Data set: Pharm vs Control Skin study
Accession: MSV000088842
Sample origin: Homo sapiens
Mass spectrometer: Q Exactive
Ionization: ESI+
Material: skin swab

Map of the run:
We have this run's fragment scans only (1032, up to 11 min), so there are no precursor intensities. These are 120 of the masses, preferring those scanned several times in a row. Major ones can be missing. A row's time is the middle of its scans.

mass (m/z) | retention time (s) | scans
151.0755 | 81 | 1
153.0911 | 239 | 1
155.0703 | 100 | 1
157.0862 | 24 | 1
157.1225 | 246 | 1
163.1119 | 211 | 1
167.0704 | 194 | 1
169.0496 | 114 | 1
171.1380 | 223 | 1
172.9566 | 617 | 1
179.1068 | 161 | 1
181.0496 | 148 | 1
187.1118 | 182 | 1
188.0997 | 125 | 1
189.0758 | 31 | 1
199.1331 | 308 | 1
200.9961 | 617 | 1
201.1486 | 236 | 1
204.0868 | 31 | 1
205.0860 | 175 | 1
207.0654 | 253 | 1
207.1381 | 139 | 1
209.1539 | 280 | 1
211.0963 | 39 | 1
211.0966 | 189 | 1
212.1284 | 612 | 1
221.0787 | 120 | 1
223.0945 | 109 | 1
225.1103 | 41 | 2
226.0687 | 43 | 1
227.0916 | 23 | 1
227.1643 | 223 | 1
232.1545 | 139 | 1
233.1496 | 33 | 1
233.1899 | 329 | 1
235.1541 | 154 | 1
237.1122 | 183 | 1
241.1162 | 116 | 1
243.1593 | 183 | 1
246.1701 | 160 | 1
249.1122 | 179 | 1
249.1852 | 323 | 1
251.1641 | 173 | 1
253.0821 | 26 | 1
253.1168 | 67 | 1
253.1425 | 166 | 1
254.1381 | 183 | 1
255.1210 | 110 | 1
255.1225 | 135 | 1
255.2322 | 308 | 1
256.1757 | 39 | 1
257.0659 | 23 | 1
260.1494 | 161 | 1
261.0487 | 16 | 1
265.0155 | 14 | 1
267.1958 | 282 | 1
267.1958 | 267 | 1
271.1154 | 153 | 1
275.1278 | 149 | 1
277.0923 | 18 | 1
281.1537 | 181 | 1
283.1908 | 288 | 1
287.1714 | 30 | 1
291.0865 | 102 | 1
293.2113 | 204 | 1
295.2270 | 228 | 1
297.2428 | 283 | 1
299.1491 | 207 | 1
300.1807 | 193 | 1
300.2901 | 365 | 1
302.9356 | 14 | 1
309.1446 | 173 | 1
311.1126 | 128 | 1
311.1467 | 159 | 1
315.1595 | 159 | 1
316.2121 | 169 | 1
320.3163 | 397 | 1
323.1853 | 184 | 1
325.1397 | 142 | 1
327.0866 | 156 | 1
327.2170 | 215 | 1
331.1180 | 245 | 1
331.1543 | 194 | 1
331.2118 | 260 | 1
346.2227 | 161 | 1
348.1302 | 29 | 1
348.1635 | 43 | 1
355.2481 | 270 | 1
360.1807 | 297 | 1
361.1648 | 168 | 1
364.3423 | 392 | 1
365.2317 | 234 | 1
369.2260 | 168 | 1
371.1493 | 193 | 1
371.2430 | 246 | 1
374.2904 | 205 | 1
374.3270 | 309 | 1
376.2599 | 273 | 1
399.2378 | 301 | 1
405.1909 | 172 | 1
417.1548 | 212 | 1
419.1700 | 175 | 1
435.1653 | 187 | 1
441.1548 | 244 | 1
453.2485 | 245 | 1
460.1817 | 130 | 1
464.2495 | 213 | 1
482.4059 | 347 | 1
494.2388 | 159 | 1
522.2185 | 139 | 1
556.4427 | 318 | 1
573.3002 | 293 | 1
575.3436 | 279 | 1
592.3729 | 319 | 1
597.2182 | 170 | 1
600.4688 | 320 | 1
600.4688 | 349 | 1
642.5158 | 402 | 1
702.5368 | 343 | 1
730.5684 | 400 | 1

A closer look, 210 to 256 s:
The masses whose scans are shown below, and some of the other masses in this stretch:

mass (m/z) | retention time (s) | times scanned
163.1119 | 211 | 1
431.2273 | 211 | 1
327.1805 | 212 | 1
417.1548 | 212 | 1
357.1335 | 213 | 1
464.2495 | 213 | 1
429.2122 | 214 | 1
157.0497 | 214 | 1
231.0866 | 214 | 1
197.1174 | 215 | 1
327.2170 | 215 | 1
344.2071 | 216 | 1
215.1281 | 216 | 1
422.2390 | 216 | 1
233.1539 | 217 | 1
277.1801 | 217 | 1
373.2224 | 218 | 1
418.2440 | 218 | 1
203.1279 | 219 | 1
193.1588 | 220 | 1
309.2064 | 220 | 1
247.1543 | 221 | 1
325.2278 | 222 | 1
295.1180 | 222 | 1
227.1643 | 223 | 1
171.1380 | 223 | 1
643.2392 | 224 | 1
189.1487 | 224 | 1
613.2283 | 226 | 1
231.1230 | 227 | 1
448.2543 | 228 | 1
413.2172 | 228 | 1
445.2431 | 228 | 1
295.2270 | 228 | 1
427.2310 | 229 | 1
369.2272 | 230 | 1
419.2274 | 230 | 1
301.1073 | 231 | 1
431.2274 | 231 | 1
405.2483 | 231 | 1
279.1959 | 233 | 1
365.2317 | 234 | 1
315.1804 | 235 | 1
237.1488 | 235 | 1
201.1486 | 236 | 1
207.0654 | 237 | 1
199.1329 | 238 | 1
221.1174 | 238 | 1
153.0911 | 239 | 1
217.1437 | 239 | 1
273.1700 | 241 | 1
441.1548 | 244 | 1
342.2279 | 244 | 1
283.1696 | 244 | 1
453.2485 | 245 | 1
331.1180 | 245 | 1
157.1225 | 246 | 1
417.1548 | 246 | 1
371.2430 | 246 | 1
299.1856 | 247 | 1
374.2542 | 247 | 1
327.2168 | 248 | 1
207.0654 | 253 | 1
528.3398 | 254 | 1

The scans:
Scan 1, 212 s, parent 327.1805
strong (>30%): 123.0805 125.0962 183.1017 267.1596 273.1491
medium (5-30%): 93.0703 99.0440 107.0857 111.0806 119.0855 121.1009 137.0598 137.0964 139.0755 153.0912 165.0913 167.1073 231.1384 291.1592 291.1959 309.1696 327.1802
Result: Composition C17H27O6+; not identified further. (p = 0.94).
Peak formulas, by exact mass:
- 327.1802 C17H27O6+ (precursor)
- 309.1696 C17H25O5+ loss of H2O
- 291.1592 C17H23O4+ loss of 2 H2O
- 273.1491 C17H21O3+ loss of 3 H2O
- 267.1596 C15H23O4+ loss of C2H4O2
- 231.1384 C15H19O2+
- 183.1017 C10H15O3+ loss of C7H12O3
- 167.1073 C10H15O2+ loss of C7H12O4
- 165.0913 C10H13O2+ loss of C7H14O4
- 153.0912 C9H13O2+ loss of C8H14O4
- 139.0755 C8H11O2+ loss of C9H16O4
- 137.0964 C9H13O+ loss of C8H14O5
- 137.0598 C8H9O2+ loss of C9H18O4
- 125.0962 C8H13O+
- 121.1009 C9H13+
- 119.0855 C9H11+
- 111.0806 C7H11O+
- 107.0857 C8H11+
- 99.0440 C5H7O2+
- 93.0703 C7H9+

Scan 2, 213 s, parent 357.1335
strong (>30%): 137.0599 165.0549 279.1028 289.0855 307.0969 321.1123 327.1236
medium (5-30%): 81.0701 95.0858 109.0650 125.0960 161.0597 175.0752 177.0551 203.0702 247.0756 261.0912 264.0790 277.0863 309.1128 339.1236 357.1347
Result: Composition C20H21O6+; not identified further. (p = 1.00).
Peak formulas, by exact mass:
- 357.1347 C20H21O6+ (precursor)
- 339.1236 C20H19O5+ loss of H2O
- 327.1236 C19H19O5+ loss of CH2O
- 321.1123 C20H17O4+ loss of 2 H2O
- 309.1128 C19H17O4+ loss of CH4O2
- 307.0969 C19H15O4+
- 289.0855 C19H13O3+
- 279.1028 C18H15O3+ loss of C2H6O3
- 277.0863 C18H13O3+
- 264.0790 C17H12O3+•
- 261.0912 C18H13O2+
- 247.0756 C17H11O2+
- 203.0702 C12H11O3+ loss of C8H10O3
- 177.0551 C10H9O3+ loss of C10H12O3
- 175.0752 C11H11O2+ loss of C9H10O4
- 165.0549 C9H9O3+ loss of C11H12O3
- 161.0597 C10H9O2+ loss of C10H12O4
- 137.0599 C8H9O2+
- 125.0960 C8H13O+
- 109.0650 C7H9O+
- 95.0858 C7H11+
- 81.0701 C6H9+

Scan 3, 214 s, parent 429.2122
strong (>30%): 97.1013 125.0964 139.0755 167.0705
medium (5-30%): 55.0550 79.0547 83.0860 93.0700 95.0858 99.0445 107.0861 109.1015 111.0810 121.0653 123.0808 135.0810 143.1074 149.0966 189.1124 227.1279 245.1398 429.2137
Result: Composition C21H33O9+; not identified further. (p = 0.95).
Peak formulas, by exact mass:
- 429.2137 C21H33O9+ (precursor)
- 227.1279 C12H19O4+
- 189.1124 C9H17O4+
- 167.0705 C9H11O3+
- 149.0966 C10H13O+
- 143.1074 C8H15O2+
- 139.0755 C8H11O2+
- 135.0810 C9H11O+
- 125.0964 C8H13O+
- 121.0653 C8H9O+
- 111.0810 C7H11O+
- 109.1015 C8H13+
- 107.0861 C8H11+
- 99.0445 C5H7O2+
- 97.1013 C7H13+
- 95.0858 C7H11+
- 93.0700 C7H9+
- 83.0860 C6H11+
- 79.0547 C6H7+
- 55.0550 C4H7+

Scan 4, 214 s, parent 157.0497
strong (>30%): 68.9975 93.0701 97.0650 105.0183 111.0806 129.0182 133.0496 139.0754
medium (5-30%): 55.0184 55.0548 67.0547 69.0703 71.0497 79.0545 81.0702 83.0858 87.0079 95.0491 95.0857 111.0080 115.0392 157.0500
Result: Composition C7H9O4+; not identified further. (p = 0.99).
Peak formulas, by exact mass:
- 157.0500 C7H9O4+ (precursor)
- 129.0182 C5H5O4+ loss of C2H4
- 115.0392 C5H7O3+ loss of C2H2O
- 111.0080 C5H3O3+ loss of C2H6O
- 105.0183 C3H5O4+ loss of C4H4
- 95.0491 C6H7O+ loss of CH2O3
- 87.0079 C3H3O3+ loss of C4H6O
- 79.0545 C6H7+ loss of CH2O4
- 71.0497 C4H7O+ loss of C3H2O3
- 69.0703 C5H9+ loss of C2O4
- 68.9975 C3HO2+ loss of C4H8O2
- 67.0547 C5H7+ loss of C2H2O4
- 55.0548 C4H7+ loss of C3H2O4
- 55.0184 C3H3O+ loss of C4H6O3

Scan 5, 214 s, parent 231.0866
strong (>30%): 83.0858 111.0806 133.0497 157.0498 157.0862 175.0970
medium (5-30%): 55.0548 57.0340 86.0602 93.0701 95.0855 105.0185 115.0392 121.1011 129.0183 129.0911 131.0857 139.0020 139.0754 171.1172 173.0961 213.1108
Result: Composition C10H15O6+; not identified further. (p = 0.94).
Peak formulas, by exact mass:
- 175.0970 C8H15O4+ loss of C2O2
- 157.0862 C8H13O3+ loss of C2H2O3
- 157.0498 C7H9O4+ loss of C3H6O2
- 139.0754 C8H11O2+ loss of C2H4O4
- 133.0497 C5H9O4+ loss of C5H6O2
- 129.0911 C7H13O2+ loss of C3H2O4
- 129.0183 C5H5O4+ loss of C5H10O2
- 115.0392 C5H7O3+ loss of C5H8O3
- 111.0806 C7H11O+ loss of C3H4O5
- 105.0185 C3H5O4+ loss of C7H10O2
- 95.0855 C7H11+ loss of C3H4O6
- 93.0701 C7H9+ loss of C3H6O6
- 83.0858 C6H11+ loss of C4H4O6
- 57.0340 C3H5O+ loss of C7H10O5
- 55.0548 C4H7+ loss of C6H8O6

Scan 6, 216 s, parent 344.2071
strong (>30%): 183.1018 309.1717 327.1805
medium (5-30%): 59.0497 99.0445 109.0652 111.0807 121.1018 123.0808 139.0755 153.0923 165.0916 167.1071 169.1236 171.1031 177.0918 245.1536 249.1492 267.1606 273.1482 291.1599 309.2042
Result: Ion C17H30NO6+, likely [M+NH4]+ of C17H26O6; structure open. (p = 0.97).
Peak formulas, by exact mass:
- 327.1805 C17H27O6+ loss of NH3
- 291.1599 C17H23O4+ loss of 2 H2O + NH3
- 273.1482 C17H21O3+
- 249.1492 C15H21O3+
- 245.1536 C16H21O2+
- 183.1018 C10H15O3+ loss of C7H15NO3
- 177.0918 C11H13O2+
- 167.1071 C10H15O2+ loss of C7H15NO4
- 165.0916 C10H13O2+ loss of C7H17NO4
- 139.0755 C8H11O2+
- 121.1018 C9H13+
- 111.0807 C7H11O+
- 109.0652 C7H9O+
- 99.0445 C5H7O2+
- 59.0497 C3H7O+

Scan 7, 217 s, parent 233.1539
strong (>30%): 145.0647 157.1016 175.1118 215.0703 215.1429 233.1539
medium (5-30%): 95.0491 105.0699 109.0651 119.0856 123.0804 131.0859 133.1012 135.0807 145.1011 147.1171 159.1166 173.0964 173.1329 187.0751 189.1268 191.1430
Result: Composition C15H21O2+; not identified further. (p = 1.00).
Peak formulas, by exact mass:
- 233.1539 C15H21O2+ (precursor)
- 215.1429 C15H19O+ loss of H2O
- 191.1430 C13H19O+ loss of C2H2O
- 189.1268 C13H17O+ loss of C2H4O
- 175.1118 C12H15O+ loss of C3H6O
- 173.1329 C13H17+ loss of C2H4O2
- 173.0964 C12H13O+ loss of C3H8O
- 159.1166 C12H15+ loss of C3H6O2
- 157.1016 C12H13+ loss of C3H8O2
- 147.1171 C11H15+ loss of C4H6O2
- 145.1011 C11H13+ loss of C4H8O2
- 145.0647 C10H9O+ loss of C5H12O
- 135.0807 C9H11O+ loss of C6H10O
- 133.1012 C10H13+ loss of C5H8O2
- 131.0859 C10H11+ loss of C5H10O2
- 119.0856 C9H11+ loss of C6H10O2
- 109.0651 C7H9O+ loss of C8H12O
- 105.0699 C8H9+ loss of C7H12O2
- 95.0491 C6H7O+ loss of C9H14O

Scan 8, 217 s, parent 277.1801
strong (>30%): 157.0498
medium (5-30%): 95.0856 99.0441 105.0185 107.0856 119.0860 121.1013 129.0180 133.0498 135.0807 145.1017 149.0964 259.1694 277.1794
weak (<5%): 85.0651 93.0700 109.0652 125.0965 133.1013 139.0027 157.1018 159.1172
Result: Tentative composition C17H25O3+. Much of the strong signal is not assigned to this ion.

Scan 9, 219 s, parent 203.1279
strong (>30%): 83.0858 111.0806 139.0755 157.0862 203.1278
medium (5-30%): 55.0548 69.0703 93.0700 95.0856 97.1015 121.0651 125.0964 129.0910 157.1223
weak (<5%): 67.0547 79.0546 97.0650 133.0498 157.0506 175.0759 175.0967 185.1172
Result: Composition C10H19O4+; not identified further. (p = 1.00). Likely class: Fatty Acyls.
Peak formulas, by exact mass:
- 203.1278 C10H19O4+ (precursor)
- 157.1223 C9H17O2+ loss of CH2O2
- 157.0862 C8H13O3+ loss of C2H6O
- 139.0755 C8H11O2+
- 133.0498 C5H9O4+ loss of C5H10
- 129.0910 C7H13O2+ loss of C3H6O2
- 125.0964 C8H13O+ loss of C2H6O3
- 121.0651 C8H9O+
- 111.0806 C7H11O+ loss of C3H8O3
- 97.1015 C7H13+ loss of C3H6O4
- 97.0650 C6H9O+ loss of C4H10O3
- 95.0856 C7H11+ loss of C3H8O4
- 93.0700 C7H9+
- 83.0858 C6H11+ loss of C4H8O4
- 79.0546 C6H7+
- 69.0703 C5H9+ loss of C5H10O4
- 55.0548 C4H7+ loss of C6H12O4

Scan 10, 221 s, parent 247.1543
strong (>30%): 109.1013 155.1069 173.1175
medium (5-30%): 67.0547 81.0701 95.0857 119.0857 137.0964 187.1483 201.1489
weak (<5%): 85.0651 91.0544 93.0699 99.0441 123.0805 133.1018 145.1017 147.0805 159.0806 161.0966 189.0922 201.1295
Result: Ion C12H23O5+, likely [M+H]+ of C12H22O5; structure open. (p = 0.97).
Peak formulas, by exact mass:
- 201.1489 C11H21O3+ loss of CH2O2
- 173.1175 C9H17O3+ loss of C3H6O2
- 155.1069 C9H15O2+ loss of C3H8O3
- 137.0964 C9H13O+
- 119.0857 C9H11+
- 109.1013 C8H13+ loss of C4H10O5
- 95.0857 C7H11+ loss of C5H12O5
- 81.0701 C6H9+ loss of C6H14O5
- 67.0547 C5H7+ loss of C7H16O5

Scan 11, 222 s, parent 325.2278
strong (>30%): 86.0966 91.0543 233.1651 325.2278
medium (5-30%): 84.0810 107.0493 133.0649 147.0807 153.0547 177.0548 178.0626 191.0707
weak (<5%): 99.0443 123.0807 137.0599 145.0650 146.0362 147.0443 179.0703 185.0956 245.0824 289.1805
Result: [M]+ of C21H29N2O; best candidate, uncertain: Denatonium, CC[N+](CC)(CC(=O)Nc1c(C)cccc1C)Cc1ccccc1. (p = 0.69).
Peak formulas, by exact mass:
- 325.2278 C21H29N2O+ (precursor)
- 233.1651 C14H21N2O+ loss of C7H8
- 147.0807 C10H11O+ loss of C11H18N2
- 133.0649 C9H9O+ loss of C12H20N2
- 107.0493 C7H7O+
- 91.0543 C7H7+
- 86.0966 C5H12N+
- 84.0810 C5H10N+
Candidates for C21H29N2O [M]+, with the chance of each:
- Denatonium, CC[N+](CC)(CC(=O)Nc1c(C)cccc1C)Cc1ccccc1, p=0.69
- none of these, p=0.31

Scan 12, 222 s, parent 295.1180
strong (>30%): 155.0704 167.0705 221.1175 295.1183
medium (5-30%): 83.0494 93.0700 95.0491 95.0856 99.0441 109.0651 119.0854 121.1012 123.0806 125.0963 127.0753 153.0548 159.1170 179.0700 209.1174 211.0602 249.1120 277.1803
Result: Tentative composition C15H19O6+. (p = 0.79).
Peak formulas, by exact mass:
- 295.1183 C15H19O6+ (precursor)
- 249.1120 C14H17O4+ loss of CH2O2
- 221.1175 C13H17O3+ loss of C2H2O3
- 211.0602 C10H11O5+ loss of C5H8O
- 209.1174 C12H17O3+ loss of C3H2O3
- 179.0700 C10H11O3+ loss of C5H8O3
- 167.0705 C9H11O3+ loss of C6H8O3
- 159.1170 C12H15+ loss of C3H4O6
- 155.0704 C8H11O3+ loss of C7H8O3
- 153.0548 C8H9O3+ loss of C7H10O3
- 127.0753 C7H11O2+ loss of C8H8O4
- 125.0963 C8H13O+ loss of C7H6O5
- 121.1012 C9H13+ loss of C6H6O6
- 119.0854 C9H11+ loss of C6H8O6
- 109.0651 C7H9O+ loss of C8H10O5
- 99.0441 C5H7O2+ loss of C10H12O4
- 95.0856 C7H11+
- 95.0491 C6H7O+
- 93.0700 C7H9+
- 83.0494 C5H7O+
Candidates for C15H18O6 [M+H]+, with the chance of each:
- Tutin, C=C(C)C1C2OC(=O)C1C1(O)C3OC3C3(CO3)C1(C)C2O, p=0.11
- Corianin, C=C(C)C1C2OC(=O)C1C1(O)C3OC3C3(O)COC2C31C, p=0.04
- none of these, p=0.85

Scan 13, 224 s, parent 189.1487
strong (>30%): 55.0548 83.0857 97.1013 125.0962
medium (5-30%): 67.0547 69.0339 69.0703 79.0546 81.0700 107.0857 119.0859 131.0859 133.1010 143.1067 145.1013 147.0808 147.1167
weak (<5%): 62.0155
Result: Ion C10H21O3+, likely [M+H]+ of C10H20O3; structure open. (p = 0.96).
Peak formulas, by exact mass:
- 143.1067 C8H15O2+ loss of C2H6O
- 125.0962 C8H13O+
- 119.0859 C9H11+
- 107.0857 C8H11+
- 97.1013 C7H13+ loss of C3H8O3
- 83.0857 C6H11+ loss of C4H10O3
- 81.0700 C6H9+
- 79.0546 C6H7+
- 69.0703 C5H9+ loss of C5H12O3
- 69.0339 C4H5O+
- 67.0547 C5H7+
- 55.0548 C4H7+ loss of C6H14O3

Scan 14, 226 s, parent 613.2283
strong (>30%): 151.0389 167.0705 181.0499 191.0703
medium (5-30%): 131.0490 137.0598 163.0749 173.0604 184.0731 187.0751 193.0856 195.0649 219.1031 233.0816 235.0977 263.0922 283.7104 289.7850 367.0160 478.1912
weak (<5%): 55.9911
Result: Ion C32H37O12+, likely [M+H]+ of C32H36O12; structure open. (p = 0.93).
Peak formulas, by exact mass:
- 263.0922 C14H15O5+
- 235.0977 C13H15O4+
- 233.0816 C13H13O4+
- 195.0649 C10H11O4+
- 193.0856 C11H13O3+
- 191.0703 C11H11O3+
- 187.0751 C12H11O2+
- 181.0499 C9H9O4+
- 173.0604 C11H9O2+
- 167.0705 C9H11O3+
- 163.0749 C10H11O2+
- 151.0389 C8H7O3+
- 137.0598 C8H9O2+
- 131.0490 C9H7O+

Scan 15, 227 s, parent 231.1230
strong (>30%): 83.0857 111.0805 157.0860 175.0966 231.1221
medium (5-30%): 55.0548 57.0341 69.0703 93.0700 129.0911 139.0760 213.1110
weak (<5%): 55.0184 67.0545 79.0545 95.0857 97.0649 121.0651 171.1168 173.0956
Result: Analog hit: Suberyl glycine | O=C(O)CCCCCCC(=O)NCC(=O)O | [M+H]+ | delta -0.9952 | +CH -N. Likely C11H18O5, observed as [M+H]+. The link is tentative.
Peak formulas, by exact mass:
- 231.1221 C11H19O5+ (precursor)
- 175.0966 C8H15O4+ loss of C3H4O
- 157.0860 C8H13O3+ loss of C3H6O2
- 139.0760 C8H11O2+ loss of C3H8O3
- 129.0911 C7H13O2+ loss of C4H6O3
- 121.0651 C8H9O+
- 111.0805 C7H11O+ loss of C4H8O4
- 97.0649 C6H9O+ loss of C5H10O4
- 95.0857 C7H11+ loss of C4H8O5
- 93.0700 C7H9+ loss of C4H10O5
- 83.0857 C6H11+ loss of C5H8O5
- 79.0545 C6H7+ loss of C5H12O5
- 69.0703 C5H9+ loss of C6H10O5
- 67.0545 C5H7+ loss of C6H12O5
- 55.0548 C4H7+ loss of C7H12O5
- 55.0184 C3H3O+ loss of C8H16O4

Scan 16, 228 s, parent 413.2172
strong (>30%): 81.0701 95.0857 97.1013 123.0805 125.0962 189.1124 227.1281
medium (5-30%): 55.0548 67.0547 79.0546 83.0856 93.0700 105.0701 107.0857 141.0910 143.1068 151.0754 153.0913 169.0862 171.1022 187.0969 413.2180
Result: Composition C21H33O8+; not identified further. This ion alone may not settle the call. (p = 0.92).
Peak formulas, by exact mass:
- 413.2180 C21H33O8+ (precursor)
- 227.1281 C12H19O4+ loss of C9H14O4
- 189.1124 C9H17O4+
- 187.0969 C9H15O4+
- 171.1022 C9H15O3+
- 169.0862 C9H13O3+
- 153.0913 C9H13O2+
- 151.0754 C9H11O2+
- 143.1068 C8H15O2+
- 141.0910 C8H13O2+
- 125.0962 C8H13O+
- 107.0857 C8H11+
- 105.0701 C8H9+
- 97.1013 C7H13+
- 95.0857 C7H11+
- 93.0700 C7H9+
- 83.0856 C6H11+
- 81.0701 C6H9+
- 79.0546 C6H7+
- 67.0547 C5H7+
- 55.0548 C4H7+

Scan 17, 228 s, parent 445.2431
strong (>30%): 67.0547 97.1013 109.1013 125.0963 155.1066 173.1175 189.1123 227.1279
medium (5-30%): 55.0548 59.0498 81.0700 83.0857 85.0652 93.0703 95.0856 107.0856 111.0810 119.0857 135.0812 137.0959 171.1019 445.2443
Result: Ion C22H37O9+, likely [M+H]+ of C22H36O9; structure open. (p = 0.72).
Peak formulas, by exact mass:
- 445.2443 C22H37O9+ (precursor)
- 227.1279 C12H19O4+
- 189.1123 C9H17O4+
- 173.1175 C9H17O3+
- 171.1019 C9H15O3+
- 155.1066 C9H15O2+
- 137.0959 C9H13O+
- 135.0812 C9H11O+
- 125.0963 C8H13O+
- 119.0857 C9H11+
- 111.0810 C7H11O+
- 109.1013 C8H13+
- 107.0856 C8H11+
- 97.1013 C7H13+
- 95.0856 C7H11+
- 93.0703 C7H9+
- 85.0652 C5H9O+
- 83.0857 C6H11+
- 81.0700 C6H9+
- 67.0547 C5H7+
- 59.0498 C3H7O+
- 55.0548 C4H7+

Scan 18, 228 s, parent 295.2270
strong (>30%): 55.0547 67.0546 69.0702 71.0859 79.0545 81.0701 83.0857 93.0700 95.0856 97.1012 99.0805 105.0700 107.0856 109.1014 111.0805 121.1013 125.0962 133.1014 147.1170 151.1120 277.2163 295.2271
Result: Ion C18H31O3+, likely [M+H]+ of C18H30O3; structure open. (p = 0.95).
Peak formulas, by exact mass:
- 295.2271 C18H31O3+ (precursor)
- 277.2163 C18H29O2+ loss of H2O
- 151.1120 C10H15O+ loss of C8H16O2
- 147.1170 C11H15+ loss of C7H16O3
- 133.1014 C10H13+ loss of C8H18O3
- 125.0962 C8H13O+ loss of C10H18O2
- 121.1013 C9H13+ loss of C9H18O3
- 111.0805 C7H11O+ loss of C11H20O2
- 109.1014 C8H13+ loss of C10H18O3
- 107.0856 C8H11+ loss of C10H20O3
- 105.0700 C8H9+ loss of C10H22O3
- 99.0805 C6H11O+ loss of C12H20O2
- 97.1012 C7H13+ loss of C11H18O3
- 95.0856 C7H11+
- 93.0700 C7H9+
- 83.0857 C6H11+
- 81.0701 C6H9+
- 79.0545 C6H7+
- 71.0859 C5H11+
- 69.0702 C5H9+
- 67.0546 C5H7+
- 55.0547 C4H7+

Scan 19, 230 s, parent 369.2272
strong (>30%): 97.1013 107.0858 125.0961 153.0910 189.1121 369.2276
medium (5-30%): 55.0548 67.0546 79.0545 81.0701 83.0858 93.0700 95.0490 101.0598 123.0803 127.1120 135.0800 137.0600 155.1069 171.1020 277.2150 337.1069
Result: Composition C20H33O6+; not identified further. (p = 1.00).
Peak formulas, by exact mass:
- 369.2276 C20H33O6+ (precursor)
- 189.1121 C9H17O4+ loss of C11H16O2
- 171.1020 C9H15O3+ loss of C11H18O3
- 155.1069 C9H15O2+
- 153.0910 C9H13O2+
- 137.0600 C8H9O2+
- 135.0800 C9H11O+
- 127.1120 C8H15O+
- 125.0961 C8H13O+
- 107.0858 C8H11+
- 101.0598 C5H9O2+
- 97.1013 C7H13+
- 95.0490 C6H7O+
- 93.0700 C7H9+
- 83.0858 C6H11+
- 81.0701 C6H9+
- 79.0545 C6H7+
- 67.0546 C5H7+
- 55.0548 C4H7+

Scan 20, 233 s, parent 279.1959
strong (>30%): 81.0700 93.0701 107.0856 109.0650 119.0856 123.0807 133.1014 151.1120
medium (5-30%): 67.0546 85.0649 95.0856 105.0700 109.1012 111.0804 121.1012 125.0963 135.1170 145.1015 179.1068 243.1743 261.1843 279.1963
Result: Composition C17H27O3+; not identified further. (p = 1.00).
Peak formulas, by exact mass:
- 279.1963 C17H27O3+ (precursor)
- 261.1843 C17H25O2+ loss of H2O
- 243.1743 C17H23O+ loss of 2 H2O
- 179.1068 C11H15O2+ loss of C6H12O
- 151.1120 C10H15O+ loss of C7H12O2
- 145.1015 C11H13+ loss of C6H14O3
- 135.1170 C10H15+ loss of C7H12O3
- 133.1014 C10H13+ loss of C7H14O3
- 125.0963 C8H13O+ loss of C9H14O2
- 121.1012 C9H13+ loss of C8H14O3
- 119.0856 C9H11+ loss of C8H16O3
- 111.0804 C7H11O+ loss of C10H16O2
- 109.1012 C8H13+ loss of C9H14O3
- 109.0650 C7H9O+ loss of C10H18O2
- 107.0856 C8H11+ loss of C9H16O3
- 105.0700 C8H9+ loss of C9H18O3
- 95.0856 C7H11+ loss of C10H16O3
- 93.0701 C7H9+ loss of C10H18O3
- 85.0649 C5H9O+ loss of C12H18O2
- 81.0700 C6H9+ loss of C11H18O3
- 67.0546 C5H7+

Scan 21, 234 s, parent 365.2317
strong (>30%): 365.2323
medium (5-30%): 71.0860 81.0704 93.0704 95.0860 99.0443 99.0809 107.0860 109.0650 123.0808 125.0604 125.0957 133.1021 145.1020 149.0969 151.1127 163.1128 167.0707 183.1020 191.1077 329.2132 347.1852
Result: Tentative composition C21H33O5+. (p = 0.81).
Peak formulas, by exact mass:
- 365.2323 C21H33O5+ (precursor)
- 191.1077 C12H15O2+ loss of C9H18O3
- 183.1020 C10H15O3+ loss of C11H18O2
- 167.0707 C9H11O3+ loss of C12H22O2
- 163.1128 C11H15O+
- 151.1127 C10H15O+
- 149.0969 C10H13O+
- 145.1020 C11H13+
- 133.1021 C10H13+
- 125.0957 C8H13O+
- 125.0604 C7H9O2+
- 109.0650 C7H9O+
- 107.0860 C8H11+
- 99.0809 C6H11O+
- 99.0443 C5H7O2+
- 95.0860 C7H11+
- 93.0704 C7H9+
- 81.0704 C6H9+
- 71.0860 C5H11+
Candidates for C21H32O5 [M+H]+, with the chance of each:
- 20alpha-Dihydrocortisol, CC12CCC(=O)C=C1CCC1C2C(O)CC2(C)C1CCC2(O)C(O)CO, p=0.26
- none of these, p=0.74

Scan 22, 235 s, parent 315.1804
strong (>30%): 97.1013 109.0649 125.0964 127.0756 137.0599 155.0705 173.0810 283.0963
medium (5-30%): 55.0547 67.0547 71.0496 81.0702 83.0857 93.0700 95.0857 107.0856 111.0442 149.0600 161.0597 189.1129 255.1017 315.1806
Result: Composition C16H27O6+; not identified further. (p = 0.93).
Peak formulas, by exact mass:
- 315.1806 C16H27O6+ (precursor)
- 189.1129 C9H17O4+ loss of C7H10O2
- 173.0810 C8H13O4+ loss of C8H14O2
- 161.0597 C10H9O2+
- 155.0705 C8H11O3+ loss of C8H16O3
- 149.0600 C9H9O2+
- 137.0599 C8H9O2+ loss of C8H18O4
- 127.0756 C7H11O2+ loss of C9H16O4
- 125.0964 C8H13O+ loss of C8H14O5
- 111.0442 C6H7O2+
- 109.0649 C7H9O+
- 107.0856 C8H11+
- 97.1013 C7H13+
- 95.0857 C7H11+
- 93.0700 C7H9+
- 83.0857 C6H11+
- 81.0702 C6H9+
- 71.0496 C4H7O+
- 67.0547 C5H7+
- 55.0547 C4H7+

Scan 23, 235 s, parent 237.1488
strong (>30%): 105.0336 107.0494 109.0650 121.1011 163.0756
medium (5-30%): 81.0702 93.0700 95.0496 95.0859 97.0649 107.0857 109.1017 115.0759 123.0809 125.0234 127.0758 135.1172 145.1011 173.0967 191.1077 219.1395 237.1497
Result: Composition C14H21O3+; not identified further. (p = 1.00).
Peak formulas, by exact mass:
- 237.1497 C14H21O3+ (precursor)
- 191.1077 C12H15O2+ loss of C2H6O
- 173.0967 C12H13O+
- 163.0756 C10H11O2+ loss of C4H10O
- 145.1011 C11H13+ loss of C3H8O3
- 135.1172 C10H15+ loss of C4H6O3
- 127.0758 C7H11O2+ loss of C7H10O
- 125.0234 C6H5O3+ loss of C8H16
- 121.1011 C9H13+ loss of C5H8O3
- 115.0759 C6H11O2+ loss of C8H10O
- 109.1017 C8H13+ loss of C6H8O3
- 109.0650 C7H9O+ loss of C7H12O2
- 107.0857 C8H11+ loss of C6H10O3
- 107.0494 C7H7O+ loss of C7H14O2
- 105.0336 C7H5O+ loss of C7H16O2
- 97.0649 C6H9O+ loss of C8H12O2
- 95.0859 C7H11+ loss of C7H10O3
- 95.0496 C6H7O+ loss of C8H14O2
- 93.0700 C7H9+ loss of C7H12O3
- 81.0702 C6H9+ loss of C8H12O3

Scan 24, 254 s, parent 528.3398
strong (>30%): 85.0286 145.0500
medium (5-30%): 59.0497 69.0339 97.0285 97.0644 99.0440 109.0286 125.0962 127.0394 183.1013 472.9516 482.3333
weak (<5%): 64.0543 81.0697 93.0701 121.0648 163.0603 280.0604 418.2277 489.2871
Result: Ion C24H50NO11+, likely [M+NH4]+ of C24H46O11; structure open. (p = 0.94).
Peak formulas, by exact mass:
- 482.3333 C23H48NO9+ loss of CH2O2
- 418.2277 C16H36NO11+ loss of C8H14
- 183.1013 C10H15O3+
- 163.0603 C6H11O5+
- 145.0500 C6H9O4+
- 127.0394 C6H7O3+
- 125.0962 C8H13O+
- 121.0648 C8H9O+
- 109.0286 C6H5O2+
- 99.0440 C5H7O2+
- 97.0644 C6H9O+
- 97.0285 C5H5O2+
- 93.0701 C7H9+
- 85.0286 C4H5O2+
- 81.0697 C6H9+
- 69.0339 C4H5O+
- 59.0497 C3H7O+
Candidates for C24H46O11 [M+NH4]+, with the chance of each:
- CCCCCCCCCCCCOC1OC(COC2OC(CO)C(O)C(O)C2O)C(O)C(O)C1O, p=0.06
- CCCCCCCCCCCCOC1OC(CO)C(OC2OC(CO)C(O)C(O)C2O)C(O)C1O, p=0.04
- none of these, p=0.90

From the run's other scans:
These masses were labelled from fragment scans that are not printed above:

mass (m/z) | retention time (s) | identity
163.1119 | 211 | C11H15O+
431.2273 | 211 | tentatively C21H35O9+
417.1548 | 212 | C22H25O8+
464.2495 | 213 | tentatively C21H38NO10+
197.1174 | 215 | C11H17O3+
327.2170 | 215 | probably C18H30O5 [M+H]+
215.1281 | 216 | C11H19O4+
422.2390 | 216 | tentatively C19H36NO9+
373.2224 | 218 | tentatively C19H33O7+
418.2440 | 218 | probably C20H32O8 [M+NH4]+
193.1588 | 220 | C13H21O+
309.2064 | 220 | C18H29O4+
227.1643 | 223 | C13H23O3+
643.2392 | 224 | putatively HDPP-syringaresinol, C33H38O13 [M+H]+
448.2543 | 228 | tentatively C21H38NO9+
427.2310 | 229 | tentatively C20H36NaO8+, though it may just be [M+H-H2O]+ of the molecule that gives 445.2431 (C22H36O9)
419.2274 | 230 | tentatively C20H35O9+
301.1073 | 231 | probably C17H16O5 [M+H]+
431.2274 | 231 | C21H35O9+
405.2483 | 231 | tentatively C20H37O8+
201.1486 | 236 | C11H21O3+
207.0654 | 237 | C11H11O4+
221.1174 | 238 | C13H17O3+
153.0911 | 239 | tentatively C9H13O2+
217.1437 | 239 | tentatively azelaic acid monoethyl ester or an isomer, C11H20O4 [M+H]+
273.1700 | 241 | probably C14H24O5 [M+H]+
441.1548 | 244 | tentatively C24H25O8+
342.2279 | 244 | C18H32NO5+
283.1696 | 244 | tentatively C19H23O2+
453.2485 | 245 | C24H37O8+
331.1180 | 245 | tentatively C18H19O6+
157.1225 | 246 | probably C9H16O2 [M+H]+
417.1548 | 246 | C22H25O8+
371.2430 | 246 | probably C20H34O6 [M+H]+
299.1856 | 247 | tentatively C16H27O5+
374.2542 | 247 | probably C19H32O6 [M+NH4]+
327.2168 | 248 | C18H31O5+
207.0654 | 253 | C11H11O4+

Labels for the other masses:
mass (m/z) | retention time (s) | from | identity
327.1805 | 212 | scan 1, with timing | probably [M+H]+ of the molecule that gives 344.2071 (C17H26O6)
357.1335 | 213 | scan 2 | C20H21O6+
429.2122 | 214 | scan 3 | C21H33O9+
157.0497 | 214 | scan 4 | C7H9O4+
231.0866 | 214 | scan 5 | C10H15O6+
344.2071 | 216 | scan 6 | probably C17H26O6 [M+NH4]+
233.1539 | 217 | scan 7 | C15H21O2+
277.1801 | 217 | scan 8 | tentatively C17H25O3+ (the spectrum may be mixed)
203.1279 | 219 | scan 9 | C10H19O4+
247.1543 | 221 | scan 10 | probably C12H22O5 [M+H]+
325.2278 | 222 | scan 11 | tentatively Denatonium, C21H29N2O [M]+, usually a lab contaminant
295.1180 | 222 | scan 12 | tentatively C15H19O6+
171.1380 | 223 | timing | probably [M+H-H2O]+ of the molecule that gives 189.1487 (C10H20O3)
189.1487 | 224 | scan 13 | probably C10H20O3 [M+H]+
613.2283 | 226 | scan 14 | probably C32H36O12 [M+H]+
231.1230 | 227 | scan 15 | probably C11H18O5 [M+H]+
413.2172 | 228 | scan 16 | probably C21H33O8+
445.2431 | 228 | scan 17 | probably C22H36O9 [M+H]+
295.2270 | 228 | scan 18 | probably C18H30O3 [M+H]+
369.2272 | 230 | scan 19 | C20H33O6+
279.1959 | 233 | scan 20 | C17H27O3+
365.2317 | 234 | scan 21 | tentatively C21H33O5+
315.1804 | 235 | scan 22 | C16H27O6+
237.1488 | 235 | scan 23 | C14H21O3+
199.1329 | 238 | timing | probably [M+H-H2O]+ of the molecule that gives 217.1437 (tentatively azelaic acid monoethyl ester or an isomer)
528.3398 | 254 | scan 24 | probably C24H46O11 [M+NH4]+

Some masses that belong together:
- At 216 s, 2 masses probably come from one molecule, C17H26O6: 344.2071 [M+NH4]+ and 327.1805 [M+H]+.
- At 224 s, 2 masses probably come from one molecule, C10H20O3: 189.1487 [M+H]+ and 171.1380 [M+H-H2O]+.
- At 239 s, 2 masses probably come from one molecule, tentatively azelaic acid monoethyl ester or an isomer (C11H20O4): 217.1437 [M+H]+ and 199.1329 [M+H-H2O]+.